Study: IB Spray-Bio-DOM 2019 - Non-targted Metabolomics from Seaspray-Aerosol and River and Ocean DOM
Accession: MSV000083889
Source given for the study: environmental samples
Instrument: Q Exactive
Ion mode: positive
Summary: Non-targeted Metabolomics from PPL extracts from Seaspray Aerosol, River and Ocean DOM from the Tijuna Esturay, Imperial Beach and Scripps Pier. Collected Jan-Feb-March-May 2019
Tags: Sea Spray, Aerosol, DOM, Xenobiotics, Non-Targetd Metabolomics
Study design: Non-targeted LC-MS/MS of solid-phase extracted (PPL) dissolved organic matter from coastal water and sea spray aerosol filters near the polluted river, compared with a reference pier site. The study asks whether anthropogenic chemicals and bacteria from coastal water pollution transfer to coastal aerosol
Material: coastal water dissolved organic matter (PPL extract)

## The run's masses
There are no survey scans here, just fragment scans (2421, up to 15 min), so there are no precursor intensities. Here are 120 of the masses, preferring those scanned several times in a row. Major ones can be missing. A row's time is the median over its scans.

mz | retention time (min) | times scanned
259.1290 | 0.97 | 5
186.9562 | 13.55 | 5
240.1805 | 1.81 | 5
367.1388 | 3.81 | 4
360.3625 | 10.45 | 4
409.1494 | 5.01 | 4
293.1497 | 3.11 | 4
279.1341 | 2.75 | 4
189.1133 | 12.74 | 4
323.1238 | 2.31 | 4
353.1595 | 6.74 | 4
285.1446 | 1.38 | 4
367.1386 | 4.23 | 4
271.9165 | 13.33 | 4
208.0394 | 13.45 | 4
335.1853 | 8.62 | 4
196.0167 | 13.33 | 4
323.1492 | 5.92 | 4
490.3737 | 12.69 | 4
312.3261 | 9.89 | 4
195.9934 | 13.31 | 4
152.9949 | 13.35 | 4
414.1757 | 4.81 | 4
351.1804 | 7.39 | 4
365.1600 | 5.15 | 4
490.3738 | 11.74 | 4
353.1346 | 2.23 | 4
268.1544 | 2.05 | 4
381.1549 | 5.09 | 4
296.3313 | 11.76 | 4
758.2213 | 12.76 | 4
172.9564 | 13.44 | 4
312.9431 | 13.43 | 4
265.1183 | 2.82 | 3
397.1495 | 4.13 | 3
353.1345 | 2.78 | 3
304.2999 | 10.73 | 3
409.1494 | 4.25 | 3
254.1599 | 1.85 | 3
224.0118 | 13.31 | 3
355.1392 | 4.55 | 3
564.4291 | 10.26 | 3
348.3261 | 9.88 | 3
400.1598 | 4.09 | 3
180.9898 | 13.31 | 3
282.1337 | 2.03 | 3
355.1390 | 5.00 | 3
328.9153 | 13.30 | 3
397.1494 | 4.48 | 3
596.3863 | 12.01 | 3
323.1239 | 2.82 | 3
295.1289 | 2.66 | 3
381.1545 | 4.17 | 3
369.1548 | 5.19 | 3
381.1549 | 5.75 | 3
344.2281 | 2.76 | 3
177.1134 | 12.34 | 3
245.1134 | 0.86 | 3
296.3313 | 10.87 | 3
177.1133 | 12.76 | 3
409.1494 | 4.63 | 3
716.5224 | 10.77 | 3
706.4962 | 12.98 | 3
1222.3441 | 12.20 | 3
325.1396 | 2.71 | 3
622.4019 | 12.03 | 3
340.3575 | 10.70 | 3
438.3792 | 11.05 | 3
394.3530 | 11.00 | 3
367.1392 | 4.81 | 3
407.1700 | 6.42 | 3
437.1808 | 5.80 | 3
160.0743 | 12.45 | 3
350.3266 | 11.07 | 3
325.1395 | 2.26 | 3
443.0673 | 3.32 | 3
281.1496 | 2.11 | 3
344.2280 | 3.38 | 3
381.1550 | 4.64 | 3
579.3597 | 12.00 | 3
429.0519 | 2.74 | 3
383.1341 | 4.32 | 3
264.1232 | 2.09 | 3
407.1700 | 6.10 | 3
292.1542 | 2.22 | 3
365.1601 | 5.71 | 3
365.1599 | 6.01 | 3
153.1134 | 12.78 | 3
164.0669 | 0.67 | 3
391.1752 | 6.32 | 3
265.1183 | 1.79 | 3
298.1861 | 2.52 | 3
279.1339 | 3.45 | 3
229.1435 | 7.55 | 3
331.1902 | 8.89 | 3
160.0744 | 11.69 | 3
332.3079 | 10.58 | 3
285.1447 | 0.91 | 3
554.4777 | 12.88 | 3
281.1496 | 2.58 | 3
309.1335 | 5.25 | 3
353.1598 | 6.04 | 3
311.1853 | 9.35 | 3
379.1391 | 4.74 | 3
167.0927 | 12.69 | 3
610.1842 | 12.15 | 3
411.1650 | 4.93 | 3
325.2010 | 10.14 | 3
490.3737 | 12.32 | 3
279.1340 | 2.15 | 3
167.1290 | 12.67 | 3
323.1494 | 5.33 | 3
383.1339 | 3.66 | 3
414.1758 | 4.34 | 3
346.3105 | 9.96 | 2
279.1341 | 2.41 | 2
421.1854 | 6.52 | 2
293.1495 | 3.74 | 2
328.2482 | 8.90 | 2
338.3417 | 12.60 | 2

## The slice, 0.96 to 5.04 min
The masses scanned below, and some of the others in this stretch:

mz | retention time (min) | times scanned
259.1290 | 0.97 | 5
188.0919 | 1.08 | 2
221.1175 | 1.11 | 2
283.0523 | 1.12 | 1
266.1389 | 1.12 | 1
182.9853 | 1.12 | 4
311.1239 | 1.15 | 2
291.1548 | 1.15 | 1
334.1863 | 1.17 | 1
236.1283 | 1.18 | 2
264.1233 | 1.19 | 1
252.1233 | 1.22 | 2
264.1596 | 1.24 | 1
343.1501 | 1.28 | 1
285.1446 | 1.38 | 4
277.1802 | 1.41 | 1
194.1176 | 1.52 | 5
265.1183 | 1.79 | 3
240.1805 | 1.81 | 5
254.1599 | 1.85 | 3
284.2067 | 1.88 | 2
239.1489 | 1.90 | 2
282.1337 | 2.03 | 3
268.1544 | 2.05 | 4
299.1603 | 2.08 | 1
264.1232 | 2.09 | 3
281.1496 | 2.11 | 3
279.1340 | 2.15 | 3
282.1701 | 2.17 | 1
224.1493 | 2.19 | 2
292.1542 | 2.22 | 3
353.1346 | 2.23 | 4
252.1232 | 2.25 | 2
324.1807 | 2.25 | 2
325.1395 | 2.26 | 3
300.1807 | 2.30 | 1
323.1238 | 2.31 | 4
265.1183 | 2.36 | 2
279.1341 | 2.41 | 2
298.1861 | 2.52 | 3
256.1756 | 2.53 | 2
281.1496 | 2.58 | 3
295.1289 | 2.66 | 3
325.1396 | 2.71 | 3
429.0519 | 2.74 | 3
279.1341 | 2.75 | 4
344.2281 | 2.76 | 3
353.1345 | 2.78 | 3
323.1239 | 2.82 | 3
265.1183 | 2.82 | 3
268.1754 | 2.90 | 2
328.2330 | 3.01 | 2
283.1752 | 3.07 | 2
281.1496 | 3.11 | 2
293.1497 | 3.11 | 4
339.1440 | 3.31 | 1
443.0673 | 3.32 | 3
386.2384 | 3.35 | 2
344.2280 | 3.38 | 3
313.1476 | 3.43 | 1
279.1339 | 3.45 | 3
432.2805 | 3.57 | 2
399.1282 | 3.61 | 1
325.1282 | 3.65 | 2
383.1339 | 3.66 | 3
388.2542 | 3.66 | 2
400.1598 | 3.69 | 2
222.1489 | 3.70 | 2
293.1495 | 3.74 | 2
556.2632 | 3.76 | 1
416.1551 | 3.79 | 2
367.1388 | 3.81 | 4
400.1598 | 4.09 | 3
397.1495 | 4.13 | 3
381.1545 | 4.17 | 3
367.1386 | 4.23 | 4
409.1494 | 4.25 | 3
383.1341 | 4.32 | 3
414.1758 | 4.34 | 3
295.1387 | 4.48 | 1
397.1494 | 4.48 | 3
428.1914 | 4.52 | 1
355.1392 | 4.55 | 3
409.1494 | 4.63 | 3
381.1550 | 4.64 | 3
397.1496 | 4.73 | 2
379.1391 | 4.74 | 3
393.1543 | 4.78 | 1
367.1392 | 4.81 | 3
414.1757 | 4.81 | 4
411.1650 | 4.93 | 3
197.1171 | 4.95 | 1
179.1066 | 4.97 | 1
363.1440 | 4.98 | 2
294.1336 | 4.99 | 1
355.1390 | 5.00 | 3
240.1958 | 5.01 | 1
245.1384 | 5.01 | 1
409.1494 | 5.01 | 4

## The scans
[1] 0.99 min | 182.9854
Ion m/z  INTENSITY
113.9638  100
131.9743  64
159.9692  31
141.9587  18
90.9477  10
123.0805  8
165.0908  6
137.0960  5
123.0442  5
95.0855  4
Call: Reads as inorganic or metal-containing ion. This scan alone may not settle the call. Estimated probability 0.78.

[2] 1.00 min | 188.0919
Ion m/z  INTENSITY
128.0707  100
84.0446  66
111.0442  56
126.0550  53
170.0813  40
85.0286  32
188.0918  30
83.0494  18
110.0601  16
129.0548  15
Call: Ion formula C8H14NO4+; adduct and structure open. Estimated probability 1.00. Likely class: Organooxygen compounds.
Fragment ions: 83.0494 C5H7O+; 84.0446 C4H6NO+; 85.0286 C4H5O2+; 110.0601 C6H8NO+ loss of C2H6O3; 111.0442 C6H7O2+ loss of C2H7NO2; 126.0550 C6H8NO2+ loss of C2H6O2; 128.0707 C6H10NO2+ loss of C2H4O2; 129.0548 C6H9O3+ loss of C2H5NO; 170.0813 C8H12NO3+ loss of H2O; 188.0918 C8H14NO4+ precursor

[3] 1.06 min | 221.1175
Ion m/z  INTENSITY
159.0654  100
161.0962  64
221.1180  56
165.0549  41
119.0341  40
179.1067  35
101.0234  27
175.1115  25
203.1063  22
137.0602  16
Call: Ion formula C13H17O3+; adduct and structure open. Estimated probability 1.00.
Fragment ions: 101.0234 C4H5O3+; 137.0602 C8H9O2+ loss of C5H8O; 161.0962 C11H13O+ loss of C2H4O2; 165.0549 C9H9O3+ loss of C4H8; 175.1115 C12H15O+ loss of CH2O2; 179.1067 C11H15O2+ loss of C2H2O; 203.1063 C13H15O2+ loss of H2O; 221.1180 C13H17O3+ precursor

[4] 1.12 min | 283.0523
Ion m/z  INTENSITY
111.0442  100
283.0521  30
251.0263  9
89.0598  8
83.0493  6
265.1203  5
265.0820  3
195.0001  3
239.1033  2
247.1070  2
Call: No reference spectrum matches. Candidate ion formulas, none certain: C17H12ClO2+ 0.12. Fragments with one fitting formula: 89.0598 C4H9O2+, 83.0493 C5H7O+.

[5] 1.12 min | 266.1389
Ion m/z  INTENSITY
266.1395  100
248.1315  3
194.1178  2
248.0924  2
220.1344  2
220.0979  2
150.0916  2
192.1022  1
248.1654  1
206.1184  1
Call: Tentative composition C14H20NO4+. Estimated probability 0.84.
Fragment ions: 150.0916 C9H12NO+; 192.1022 C11H14NO2+ loss of C3H6O2; 194.1178 C11H16NO2+ loss of C3H4O2; 206.1184 C12H16NO2+ loss of C2H4O2; 220.0979 C12H14NO3+ loss of C2H6O; 266.1395 C14H20NO4+ precursor

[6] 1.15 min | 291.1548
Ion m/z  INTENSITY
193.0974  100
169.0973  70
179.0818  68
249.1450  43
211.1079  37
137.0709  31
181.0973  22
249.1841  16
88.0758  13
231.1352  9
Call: Ion C12H23N2O6+, likely [M+H]+ of C12H22N2O6; structure open. Estimated probability 0.94.
Fragment ions: 88.0758 C4H10NO+; 137.0709 C7H9N2O+; 169.0973 C8H13N2O2+; 179.0818 C9H11N2O2+; 181.0973 C9H13N2O2+; 193.0974 C10H13N2O2+; 211.1079 C10H15N2O3+; 249.1450 C10H21N2O5+ loss of C2H2O

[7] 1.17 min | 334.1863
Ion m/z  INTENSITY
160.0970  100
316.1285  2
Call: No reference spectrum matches. Candidate ion formulas, none certain: C15H28NO7+ 0.71. Fragments with one fitting formula: 160.0970 C7H14NO3+.

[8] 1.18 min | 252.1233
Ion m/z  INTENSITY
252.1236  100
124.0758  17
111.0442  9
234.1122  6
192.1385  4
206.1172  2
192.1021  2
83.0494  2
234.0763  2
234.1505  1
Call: Ion formula C13H18NO4+; adduct and structure open. Estimated probability 1.00.
Fragment ions: 83.0494 C5H7O+; 111.0442 C6H7O2+; 124.0758 C7H10NO+; 192.1021 C11H14NO2+ loss of C2H4O2; 206.1172 C12H16NO2+ loss of CH2O2; 234.1122 C13H16NO3+ loss of H2O; 252.1236 C13H18NO4+ precursor

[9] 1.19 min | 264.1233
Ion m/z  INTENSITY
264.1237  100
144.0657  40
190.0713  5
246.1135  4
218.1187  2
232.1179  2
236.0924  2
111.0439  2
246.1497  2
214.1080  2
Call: Ion formula C14H18NO4+; adduct and structure open. Estimated probability 1.00.
Fragment ions: 111.0439 C6H7O2+; 144.0657 C6H10NO3+; 236.0924 C12H14NO4+ loss of C2H4; 246.1135 C14H16NO3+ loss of H2O; 264.1237 C14H18NO4+ precursor

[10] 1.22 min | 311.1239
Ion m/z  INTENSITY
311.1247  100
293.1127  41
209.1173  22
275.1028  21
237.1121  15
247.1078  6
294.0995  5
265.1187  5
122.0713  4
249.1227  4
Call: Ion formula C14H19N2O6+; adduct and structure open. Estimated probability 0.99.
Fragment ions: 209.1173 C12H17O3+; 237.1121 C13H17O4+ loss of CH2N2O2; 247.1078 C13H15N2O3+ loss of CH2O2 + H2O; 249.1227 C13H17N2O3+ loss of CH2O3; 265.1187 C13H17N2O4+ loss of CH2O2; 275.1028 C14H15N2O4+ loss of 2 H2O; 293.1127 C14H17N2O5+ loss of H2O; 311.1247 C14H19N2O6+ precursor

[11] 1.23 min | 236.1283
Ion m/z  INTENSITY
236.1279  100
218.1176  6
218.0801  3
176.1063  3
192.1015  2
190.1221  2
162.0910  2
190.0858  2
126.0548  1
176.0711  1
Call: Ion formula C13H18NO3+; adduct and structure open. Estimated probability 1.00.
Fragment ions: 126.0548 C6H8NO2+; 162.0910 C10H12NO+ loss of C3H6O2; 176.0711 C10H10NO2+ loss of C3H8O; 176.1063 C11H14NO+ loss of C2H4O2; 190.0858 C11H12NO2+ loss of C2H6O; 190.1221 C12H16NO+ loss of CH2O2; 192.1015 C11H14NO2+ loss of C2H4O; 218.1176 C13H16NO2+ loss of H2O; 236.1279 C13H18NO3+ precursor
Structure candidates for C13H17NO3 [M+H]+, most likely first: Virosine B, O=C1C=C2CC3C(O)CC2(O1)C1CCCCN31: 16%; O=C1C=C2CC(O)C3CC2(O1)C1CCCCN31: 4%; O=C1C=C2C(O)CC3CC2(O1)C1CCCCN31: 3%; not listed: 77%

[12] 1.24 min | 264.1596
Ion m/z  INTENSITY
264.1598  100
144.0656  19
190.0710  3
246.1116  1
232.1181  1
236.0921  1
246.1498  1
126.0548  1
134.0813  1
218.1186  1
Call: Ion formula C15H22NO3+; adduct and structure open. Estimated probability 0.94.
Fragment ions: 126.0548 C6H8NO2+; 134.0813 C5H12NO3+; 144.0656 C6H10NO3+; 218.1186 C13H16NO2+ loss of C2H6O; 246.1498 C15H20NO2+ loss of H2O; 264.1598 C15H22NO3+ precursor

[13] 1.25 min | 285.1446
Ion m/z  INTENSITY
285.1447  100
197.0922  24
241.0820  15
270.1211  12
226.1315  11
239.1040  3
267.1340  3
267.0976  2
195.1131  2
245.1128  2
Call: Formula C13H20N2O5, ion [M+H]+. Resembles Palythene (CC=CNC1=C(OC)C(=NCC(=O)O)CC(O)(CO)C1) but not peak for peak; possibly an isomer. Could also be CCC=NC1=C(OC)C(=NCC(=O)O)CC(O)(CO)C1. Belongs to Organic acids and derivatives > Carboxylic acids and derivatives.
Fragment ions: 195.1131 C10H15N2O2+ loss of C3H6O3; 197.0922 C9H13N2O3+ loss of C4H8O2; 226.1315 C11H18N2O3+•; 241.0820 C10H13N2O5+ loss of C3H8; 267.1340 C13H19N2O4+ loss of H2O; 270.1211 C12H18N2O5+•; 285.1447 C13H21N2O5+ precursor

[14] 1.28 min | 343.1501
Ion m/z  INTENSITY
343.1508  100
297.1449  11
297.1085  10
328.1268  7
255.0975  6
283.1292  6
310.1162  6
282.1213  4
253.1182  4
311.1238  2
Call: Ion C15H23N2O7+, likely [M+H]+ of C15H22N2O7; structure open. Estimated probability 0.97. Likely class: Carboxylic acids and derivatives.
Fragment ions: 253.1182 C12H17N2O4+ loss of C3H6O3; 255.0975 C11H15N2O5+ loss of C4H8O2; 282.1213 C13H18N2O5+•; 283.1292 C13H19N2O5+ loss of C2H4O2; 297.1085 C13H17N2O6+ loss of C2H6O; 297.1449 C14H21N2O5+ loss of CH2O2; 310.1162 C14H18N2O6+•; 311.1238 C14H19N2O6+ loss of CH4O; 328.1268 C14H20N2O7+•; 343.1508 C15H23N2O7+ precursor

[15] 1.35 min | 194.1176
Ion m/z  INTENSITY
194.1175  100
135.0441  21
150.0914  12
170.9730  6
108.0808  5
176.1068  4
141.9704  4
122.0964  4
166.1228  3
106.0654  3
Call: Ion formula C11H16NO2+; adduct and structure open. Estimated probability 1.00.
Fragment ions: 106.0654 C7H8N+ loss of C4H8O2; 108.0808 C7H10N+ loss of C4H6O2; 122.0964 C8H12N+ loss of C3H4O2; 135.0441 C8H7O2+ loss of C3H9N; 150.0914 C9H12NO+ loss of C2H4O; 166.1228 C10H16NO+ loss of CO; 176.1068 C11H14NO+ loss of H2O; 194.1175 C11H16NO2+ precursor
Structure candidates for C11H17NO3 [M+H-H2O]+, most likely first: isoproterenol, CC(C)NCC(O)c1ccc(O)c(O)c1: 12%; CC1(C)CC(=O)C(C=NCCO)=C(O)C1: 3%; not listed: 85%

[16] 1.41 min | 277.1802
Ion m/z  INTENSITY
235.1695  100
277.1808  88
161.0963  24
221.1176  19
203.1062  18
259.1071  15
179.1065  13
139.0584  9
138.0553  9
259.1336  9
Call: Ion formula C17H25O3+; adduct and structure open. Estimated probability 1.00.
Fragment ions: 161.0963 C11H13O+; 179.1065 C11H15O2+ loss of C6H10O; 203.1062 C13H15O2+ loss of C4H10O; 221.1176 C13H17O3+ loss of C4H8; 235.1695 C15H23O2+ loss of C2H2O; 277.1808 C17H25O3+ precursor

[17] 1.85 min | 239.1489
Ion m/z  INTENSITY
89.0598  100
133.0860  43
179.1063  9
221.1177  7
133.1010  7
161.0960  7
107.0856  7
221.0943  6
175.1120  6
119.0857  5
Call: Ion C10H23O6+, likely [M+H]+ of C10H22O6; structure open. Estimated probability 0.94. Likely class: Organooxygen compounds.
Fragment ions: 89.0598 C4H9O2+; 107.0856 C8H11+; 119.0857 C9H11+; 133.0860 C6H13O3+

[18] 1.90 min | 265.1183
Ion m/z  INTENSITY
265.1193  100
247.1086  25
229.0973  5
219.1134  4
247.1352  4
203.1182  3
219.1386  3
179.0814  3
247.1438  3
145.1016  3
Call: Ion C13H17N2O4+, likely [M+H]+ of C13H16N2O4; structure open. Estimated probability 0.72.
Fragment ions: 145.1016 C11H13+; 179.0814 C9H11N2O2+ loss of C4H6O2; 203.1182 C12H15N2O+ loss of CH2O3; 219.1134 C12H15N2O2+ loss of CH2O2; 229.0973 C13H13N2O2+ loss of 2 H2O; 247.1086 C13H15N2O3+ loss of H2O; 265.1193 C13H17N2O4+ precursor

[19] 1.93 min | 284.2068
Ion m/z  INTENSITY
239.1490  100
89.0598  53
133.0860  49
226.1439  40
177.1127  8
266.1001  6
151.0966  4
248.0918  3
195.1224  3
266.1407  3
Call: Ion C12H30NO6+, likely [M+NH4]+ of C12H26O6; structure open. Estimated probability 0.90. Likely class: Organooxygen compounds.
Fragment ions: 89.0598 C4H9O2+; 133.0860 C6H13O3+; 151.0966 C6H15O4+; 239.1490 C10H23O6+ loss of C2H7N
Structure candidates for C12H26O6 [M+NH4]+, most likely first: 3,6,9,12,15-Pentaoxaheptadecan-1-ol, CCOCCOCCOCCOCCOCCO: 41%; not listed: 59%

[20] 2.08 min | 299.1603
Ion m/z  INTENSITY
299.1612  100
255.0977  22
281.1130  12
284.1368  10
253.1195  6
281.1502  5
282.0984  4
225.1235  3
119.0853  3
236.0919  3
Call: Ion C14H23N2O5+, likely [M+H]+ of C14H22N2O5; structure open. This scan alone may not settle the call. Estimated probability 0.86.
Fragment ions: 119.0853 C9H11+; 225.1235 C11H17N2O3+ loss of C3H6O2; 236.0919 C12H14NO4+; 255.0977 C11H15N2O5+ loss of C3H8; 281.1502 C14H21N2O4+ loss of H2O; 284.1368 C13H20N2O5+•; 299.1612 C14H23N2O5+ precursor

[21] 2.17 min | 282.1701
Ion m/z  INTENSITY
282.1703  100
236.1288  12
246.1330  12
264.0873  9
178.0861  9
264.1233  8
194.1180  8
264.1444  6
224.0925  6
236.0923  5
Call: Ion C15H24NO4+, likely [M+H]+ of C15H23NO4; structure open. Estimated probability 0.87.
Fragment ions: 178.0861 C10H12NO2+; 194.1180 C11H16NO2+ loss of C4H8O2; 224.0925 C11H14NO4+ loss of C4H10; 236.1288 C13H18NO3+ loss of C2H6O; 282.1703 C15H24NO4+ precursor

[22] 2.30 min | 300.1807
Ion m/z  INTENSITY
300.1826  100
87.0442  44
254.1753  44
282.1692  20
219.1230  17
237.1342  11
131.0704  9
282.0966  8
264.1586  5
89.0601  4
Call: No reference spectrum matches. Candidate ion formulas, none certain: C15H26NO5+ 0.95. The first would be C15H25NO5 as [M+H]+. Under C15H26NO5+: fragment formulas: 282.1692 C15H24NO4+, 254.1753 C14H24NO3+, 219.1230 C10H19O5+, 131.0704 C6H11O3+, 89.0601 C4H9O2+, 87.0442 C4H7O2+. Mass differences fit H2O to 282.1692, 2 H2O to 264.1586, CH2O2 to 254.1753.

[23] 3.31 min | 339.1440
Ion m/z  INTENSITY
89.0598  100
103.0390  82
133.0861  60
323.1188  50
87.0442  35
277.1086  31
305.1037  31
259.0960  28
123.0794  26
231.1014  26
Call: Tentative composition C17H23O7+. Estimated probability 0.69.
Fragment ions: 87.0442 C4H7O2+; 89.0598 C4H9O2+; 103.0390 C4H7O3+; 133.0861 C6H13O3+; 231.1014 C14H15O3+; 259.0960 C15H15O4+

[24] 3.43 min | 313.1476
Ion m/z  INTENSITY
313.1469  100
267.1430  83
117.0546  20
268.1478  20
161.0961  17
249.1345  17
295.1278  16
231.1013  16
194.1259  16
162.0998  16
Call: Tentative composition C15H22NO6+. What was isolated is the M+1 isotope of that ion.

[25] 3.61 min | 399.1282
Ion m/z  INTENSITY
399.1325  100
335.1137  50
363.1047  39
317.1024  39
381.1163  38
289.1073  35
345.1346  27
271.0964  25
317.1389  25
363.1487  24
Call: Likely calcium adduct ion: CaC15H28O8Na+. Estimated probability 0.84.

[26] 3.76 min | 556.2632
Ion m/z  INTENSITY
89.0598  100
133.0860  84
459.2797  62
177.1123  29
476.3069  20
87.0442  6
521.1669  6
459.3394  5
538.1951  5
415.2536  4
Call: [M+NH4]+ of C20H42O14S; best candidate, uncertain: O=S(=O)(O)OCCOCCOCCOCCOCCOCCOCCOCCOCCOCCO. Estimated probability 0.64. Likely class: Organic sulfuric acids and derivatives.
Fragment ions: 87.0442 C4H7O2+; 89.0598 C4H9O2+; 133.0860 C6H13O3+; 177.1123 C8H17O4+; 415.2536 C18H39O10+; 459.2797 C20H43O11+ loss of H3NO3S
Structure candidates for C20H42O14S [M+NH4]+, most likely first: O=S(=O)(O)OCCOCCOCCOCCOCCOCCOCCOCCOCCOCCO: 64%; not listed: 36%

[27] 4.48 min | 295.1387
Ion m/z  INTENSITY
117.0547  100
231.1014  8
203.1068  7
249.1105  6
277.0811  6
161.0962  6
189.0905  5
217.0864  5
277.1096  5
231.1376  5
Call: Ion C12H23O8+, likely [M+H]+ of C12H22O8; structure open. Estimated probability 0.87.
Fragment ions: 117.0547 C5H9O3+; 161.0962 C11H13O+
Structure candidates for C12H22O8 [M+H]+, most likely first: COC(=O)COCCOCCOCCOCC(=O)OC: 13%; COCC(=O)OCCOCCOCCOC(=O)COC: 8%; not listed: 79%

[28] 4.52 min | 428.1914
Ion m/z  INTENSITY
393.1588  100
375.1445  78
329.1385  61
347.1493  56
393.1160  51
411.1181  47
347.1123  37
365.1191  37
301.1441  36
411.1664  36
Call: Ion C20H30NO9+, likely [M+NH4]+ of C20H26O9; structure open. Estimated probability 0.96.
Fragment ions: 301.1441 C18H21O4+; 329.1385 C19H21O5+; 347.1123 C18H19O7+; 347.1493 C19H23O6+; 375.1445 C20H23O7+ loss of 2 H2O + NH3; 411.1664 C20H27O9+ loss of NH3

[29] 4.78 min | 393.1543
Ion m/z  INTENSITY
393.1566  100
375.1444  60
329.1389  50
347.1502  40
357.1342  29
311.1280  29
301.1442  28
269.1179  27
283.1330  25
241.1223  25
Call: Ion formula C20H25O8+; adduct and structure open. Estimated probability 1.00.
Fragment ions: 241.1223 C16H17O2+; 269.1179 C17H17O3+; 283.1330 C18H19O3+; 301.1442 C18H21O4+ loss of C2H4O4; 311.1280 C19H19O4+; 329.1389 C19H21O5+ loss of CH2O2 + H2O; 357.1342 C20H21O6+ loss of 2 H2O; 375.1444 C20H23O7+ loss of H2O; 393.1566 C20H25O8+ precursor

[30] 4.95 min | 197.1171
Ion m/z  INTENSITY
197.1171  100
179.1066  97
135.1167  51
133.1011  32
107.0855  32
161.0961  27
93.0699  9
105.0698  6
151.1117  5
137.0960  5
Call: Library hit: Loliolide; C11H16O3; [M+H]+; CC1(C)CC(O)CC2(C)OC(=O)C=C12. (Organoheterocyclic compounds / Benzofurans).
Fragment ions: 93.0699 C7H9+; 105.0698 C8H9+ loss of C3H8O3; 107.0855 C8H11+ loss of C3H6O3; 133.1011 C10H13+ loss of CH2O2 + H2O; 135.1167 C10H15+ loss of CH2O3; 137.0960 C9H13O+ loss of C2H4O2; 151.1117 C10H15O+ loss of CH2O2; 161.0961 C11H13O+ loss of 2 H2O; 179.1066 C11H15O2+ loss of H2O; 197.1171 C11H17O3+ precursor

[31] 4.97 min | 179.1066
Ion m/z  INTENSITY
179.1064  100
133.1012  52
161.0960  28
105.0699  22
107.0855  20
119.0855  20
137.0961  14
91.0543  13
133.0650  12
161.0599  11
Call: Comes out with scan 30, and the two masses fit one molecule, C11H16O3, as [M+H]+ there and [M+H-H2O]+ here. That would make the ion C11H15O2+.
Fragment ions: 91.0543 C7H7+ loss of C4H8O2; 105.0699 C8H9+ loss of C3H6O2; 107.0855 C8H11+ loss of C3H4O2; 119.0855 C9H11+ loss of C2H4O2; 133.0650 C9H9O+ loss of C2H6O; 133.1012 C10H13+ loss of CH2O2; 137.0961 C9H13O+ loss of C2H2O; 161.0960 C11H13O+ loss of H2O; 179.1064 C11H15O2+ precursor

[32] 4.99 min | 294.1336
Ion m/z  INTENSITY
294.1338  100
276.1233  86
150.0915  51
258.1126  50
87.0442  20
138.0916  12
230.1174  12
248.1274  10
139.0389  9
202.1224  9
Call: Ion C15H20NO5+, likely [M+H]+ of C15H19NO5; structure open. Estimated probability 0.81.
Fragment ions: 87.0442 C4H7O2+; 138.0916 C8H12NO+; 139.0389 C7H7O3+; 150.0915 C9H12NO+; 202.1224 C13H16NO+ loss of C2H4O4; 230.1174 C14H16NO2+ loss of CH2O2 + H2O; 248.1274 C14H18NO3+ loss of CH2O2; 258.1126 C15H16NO3+ loss of 2 H2O; 276.1233 C15H18NO4+ loss of H2O; 294.1338 C15H20NO5+ precursor

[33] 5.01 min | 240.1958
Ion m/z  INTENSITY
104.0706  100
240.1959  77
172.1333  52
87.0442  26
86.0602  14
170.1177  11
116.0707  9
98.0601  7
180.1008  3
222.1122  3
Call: Ion formula C14H26NO2+; adduct and structure open. Estimated probability 1.00.
Fragment ions: 86.0602 C4H8NO+; 87.0442 C4H7O2+; 98.0601 C5H8NO+; 104.0706 C4H10NO2+; 116.0707 C5H10NO2+; 170.1177 C9H16NO2+ loss of C5H10; 172.1333 C9H18NO2+ loss of C5H8; 240.1959 C14H26NO2+ precursor

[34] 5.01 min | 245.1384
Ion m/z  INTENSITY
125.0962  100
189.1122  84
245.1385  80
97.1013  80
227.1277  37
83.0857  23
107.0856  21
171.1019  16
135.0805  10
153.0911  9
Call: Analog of Diethyl 2-methyl-3-oxosuccinate (CCOC(=O)C(=O)C(C)C(=O)OCC); mass difference +42.0470, +C3H6. Ion C12H21O5+, neutral C12H20O5. The formula is firmer than the structure.
Fragment ions: 83.0857 C6H11+; 97.1013 C7H13+; 107.0856 C8H11+; 125.0962 C8H13O+; 135.0805 C9H11O+; 153.0911 C9H13O2+ loss of C3H8O3; 171.1019 C9H15O3+ loss of C3H6O2; 189.1122 C9H17O4+ loss of C3H4O; 245.1385 C12H21O5+ precursor

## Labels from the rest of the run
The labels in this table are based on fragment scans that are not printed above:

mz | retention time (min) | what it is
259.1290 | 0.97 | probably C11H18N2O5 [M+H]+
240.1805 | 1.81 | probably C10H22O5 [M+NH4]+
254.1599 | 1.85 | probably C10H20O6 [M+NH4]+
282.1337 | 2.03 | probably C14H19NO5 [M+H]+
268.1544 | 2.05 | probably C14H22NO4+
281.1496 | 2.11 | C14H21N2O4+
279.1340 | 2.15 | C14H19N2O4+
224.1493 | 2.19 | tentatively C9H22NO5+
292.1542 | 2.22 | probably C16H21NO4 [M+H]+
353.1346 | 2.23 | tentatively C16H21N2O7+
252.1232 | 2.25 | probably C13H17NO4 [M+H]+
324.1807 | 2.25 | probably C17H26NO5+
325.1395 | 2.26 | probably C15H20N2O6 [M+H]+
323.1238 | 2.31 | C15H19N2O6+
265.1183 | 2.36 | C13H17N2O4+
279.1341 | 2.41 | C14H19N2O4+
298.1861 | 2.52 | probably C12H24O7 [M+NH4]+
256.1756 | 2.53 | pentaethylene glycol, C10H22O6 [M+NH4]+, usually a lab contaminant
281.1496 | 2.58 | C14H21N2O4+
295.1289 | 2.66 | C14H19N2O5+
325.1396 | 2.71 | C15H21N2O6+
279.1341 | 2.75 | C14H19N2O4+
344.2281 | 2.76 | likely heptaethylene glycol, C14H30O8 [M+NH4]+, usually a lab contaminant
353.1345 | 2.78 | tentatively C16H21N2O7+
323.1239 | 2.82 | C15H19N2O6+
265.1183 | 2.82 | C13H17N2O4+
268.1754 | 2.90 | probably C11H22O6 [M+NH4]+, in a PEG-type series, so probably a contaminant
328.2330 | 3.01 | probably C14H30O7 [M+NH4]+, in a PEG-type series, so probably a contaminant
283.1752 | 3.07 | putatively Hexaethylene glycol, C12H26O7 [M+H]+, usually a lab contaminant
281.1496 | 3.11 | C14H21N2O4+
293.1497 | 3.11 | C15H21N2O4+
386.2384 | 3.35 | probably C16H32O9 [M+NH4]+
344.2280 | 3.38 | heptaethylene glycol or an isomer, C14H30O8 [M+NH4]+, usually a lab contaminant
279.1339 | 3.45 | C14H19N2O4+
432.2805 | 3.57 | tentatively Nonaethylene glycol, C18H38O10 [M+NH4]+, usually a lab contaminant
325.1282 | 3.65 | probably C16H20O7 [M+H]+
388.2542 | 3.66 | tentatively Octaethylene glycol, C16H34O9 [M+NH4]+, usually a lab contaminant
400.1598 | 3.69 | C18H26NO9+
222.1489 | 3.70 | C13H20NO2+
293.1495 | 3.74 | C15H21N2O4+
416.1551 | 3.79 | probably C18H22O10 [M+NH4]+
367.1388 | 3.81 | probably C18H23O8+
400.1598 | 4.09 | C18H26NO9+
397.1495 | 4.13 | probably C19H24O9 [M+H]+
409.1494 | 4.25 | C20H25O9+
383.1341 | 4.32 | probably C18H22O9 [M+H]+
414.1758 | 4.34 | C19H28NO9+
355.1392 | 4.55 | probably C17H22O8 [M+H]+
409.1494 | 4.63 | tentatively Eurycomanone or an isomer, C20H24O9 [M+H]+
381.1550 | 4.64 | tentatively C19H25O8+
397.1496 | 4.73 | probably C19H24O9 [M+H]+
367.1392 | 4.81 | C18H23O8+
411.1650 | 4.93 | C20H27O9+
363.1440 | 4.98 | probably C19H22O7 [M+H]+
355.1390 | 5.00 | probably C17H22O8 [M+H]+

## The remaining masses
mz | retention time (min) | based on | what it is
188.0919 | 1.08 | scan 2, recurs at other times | C8H14NO4+ (perhaps background, or a peak's tail)
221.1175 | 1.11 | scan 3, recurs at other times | C13H17O3+ (perhaps background, or a peak's tail)
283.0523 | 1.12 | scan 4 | not assigned
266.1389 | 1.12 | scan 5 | tentatively C14H20NO4+
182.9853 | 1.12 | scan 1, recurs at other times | probably an inorganic or metal-containing ion (perhaps background, or a peak's tail)
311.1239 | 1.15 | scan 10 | C14H19N2O6+
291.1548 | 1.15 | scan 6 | probably C12H22N2O6 [M+H]+
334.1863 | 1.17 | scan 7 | not assigned
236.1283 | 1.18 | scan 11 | C13H18NO3+
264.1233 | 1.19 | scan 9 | C14H18NO4+
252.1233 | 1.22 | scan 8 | C13H18NO4+
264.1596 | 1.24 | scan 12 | C15H22NO3+
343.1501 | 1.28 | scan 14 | probably C15H22N2O7 [M+H]+
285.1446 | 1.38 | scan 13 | tentatively Palythene or an isomer, C13H20N2O5 [M+H]+
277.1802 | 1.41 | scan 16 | C17H25O3+
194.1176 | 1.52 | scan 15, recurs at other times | C11H16NO2+ (perhaps background, or a peak's tail)
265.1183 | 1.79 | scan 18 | probably C13H16N2O4 [M+H]+
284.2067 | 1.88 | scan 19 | probably C12H26O6 [M+NH4]+
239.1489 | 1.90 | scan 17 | probably C10H22O6 [M+H]+
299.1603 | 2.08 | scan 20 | probably C14H22N2O5 [M+H]+
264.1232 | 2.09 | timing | probably [M+H-H2O]+ of the molecule that gives 282.1337 (C14H19NO5)
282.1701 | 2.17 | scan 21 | probably C15H23NO4 [M+H]+
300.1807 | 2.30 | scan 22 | not assigned
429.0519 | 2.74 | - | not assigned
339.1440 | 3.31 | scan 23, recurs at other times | tentatively C17H23O7+ (perhaps background, or a peak's tail)
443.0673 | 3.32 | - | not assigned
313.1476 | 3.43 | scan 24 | perhaps an isotope peak of C15H22NO6+
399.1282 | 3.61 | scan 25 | probably a calcium adduct ion
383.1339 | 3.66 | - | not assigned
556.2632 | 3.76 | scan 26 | tentatively O=S(=O)(O)OCCOCCOCCOCCOCCOCCOCCOCCOCCOCCO, C20H42O14S [M+NH4]+, usually a lab contaminant
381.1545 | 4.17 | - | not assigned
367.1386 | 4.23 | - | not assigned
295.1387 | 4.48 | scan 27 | probably C12H22O8 [M+H]+
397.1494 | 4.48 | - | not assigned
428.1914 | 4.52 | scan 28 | probably C20H26O9 [M+NH4]+
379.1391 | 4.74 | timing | probably [M+H-H2O]+ of the molecule that gives 397.1496 (C19H24O9)
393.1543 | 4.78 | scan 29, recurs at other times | C20H25O8+ (perhaps background, or a peak's tail)
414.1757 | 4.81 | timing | probably [M+NH4]+ of the molecule that gives 397.1496 (C19H24O9)
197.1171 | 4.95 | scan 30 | putatively Loliolide, C11H16O3 [M+H]+
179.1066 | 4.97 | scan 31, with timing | probably [M+H-H2O]+ of the molecule that gives 197.1171 (putatively Loliolide)
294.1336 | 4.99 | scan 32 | probably C15H19NO5 [M+H]+
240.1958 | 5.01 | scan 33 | C14H26NO2+
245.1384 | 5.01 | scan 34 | C12H21O5+
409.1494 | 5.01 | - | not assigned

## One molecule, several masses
- At 2.03 min, 2 masses probably come from one molecule, C14H19NO5: 282.1337 [M+H]+ and 264.1232 [M+H-H2O]+.
- At 4.73 min, 3 masses probably come from one molecule, C19H24O9: 397.1496 [M+H]+, 414.1757 [M+NH4]+ and 379.1391 [M+H-H2O]+.
- At 4.95 min, 2 masses probably come from one molecule, putatively Loliolide (C11H16O3): 197.1171 [M+H]+ and 179.1066 [M+H-H2O]+.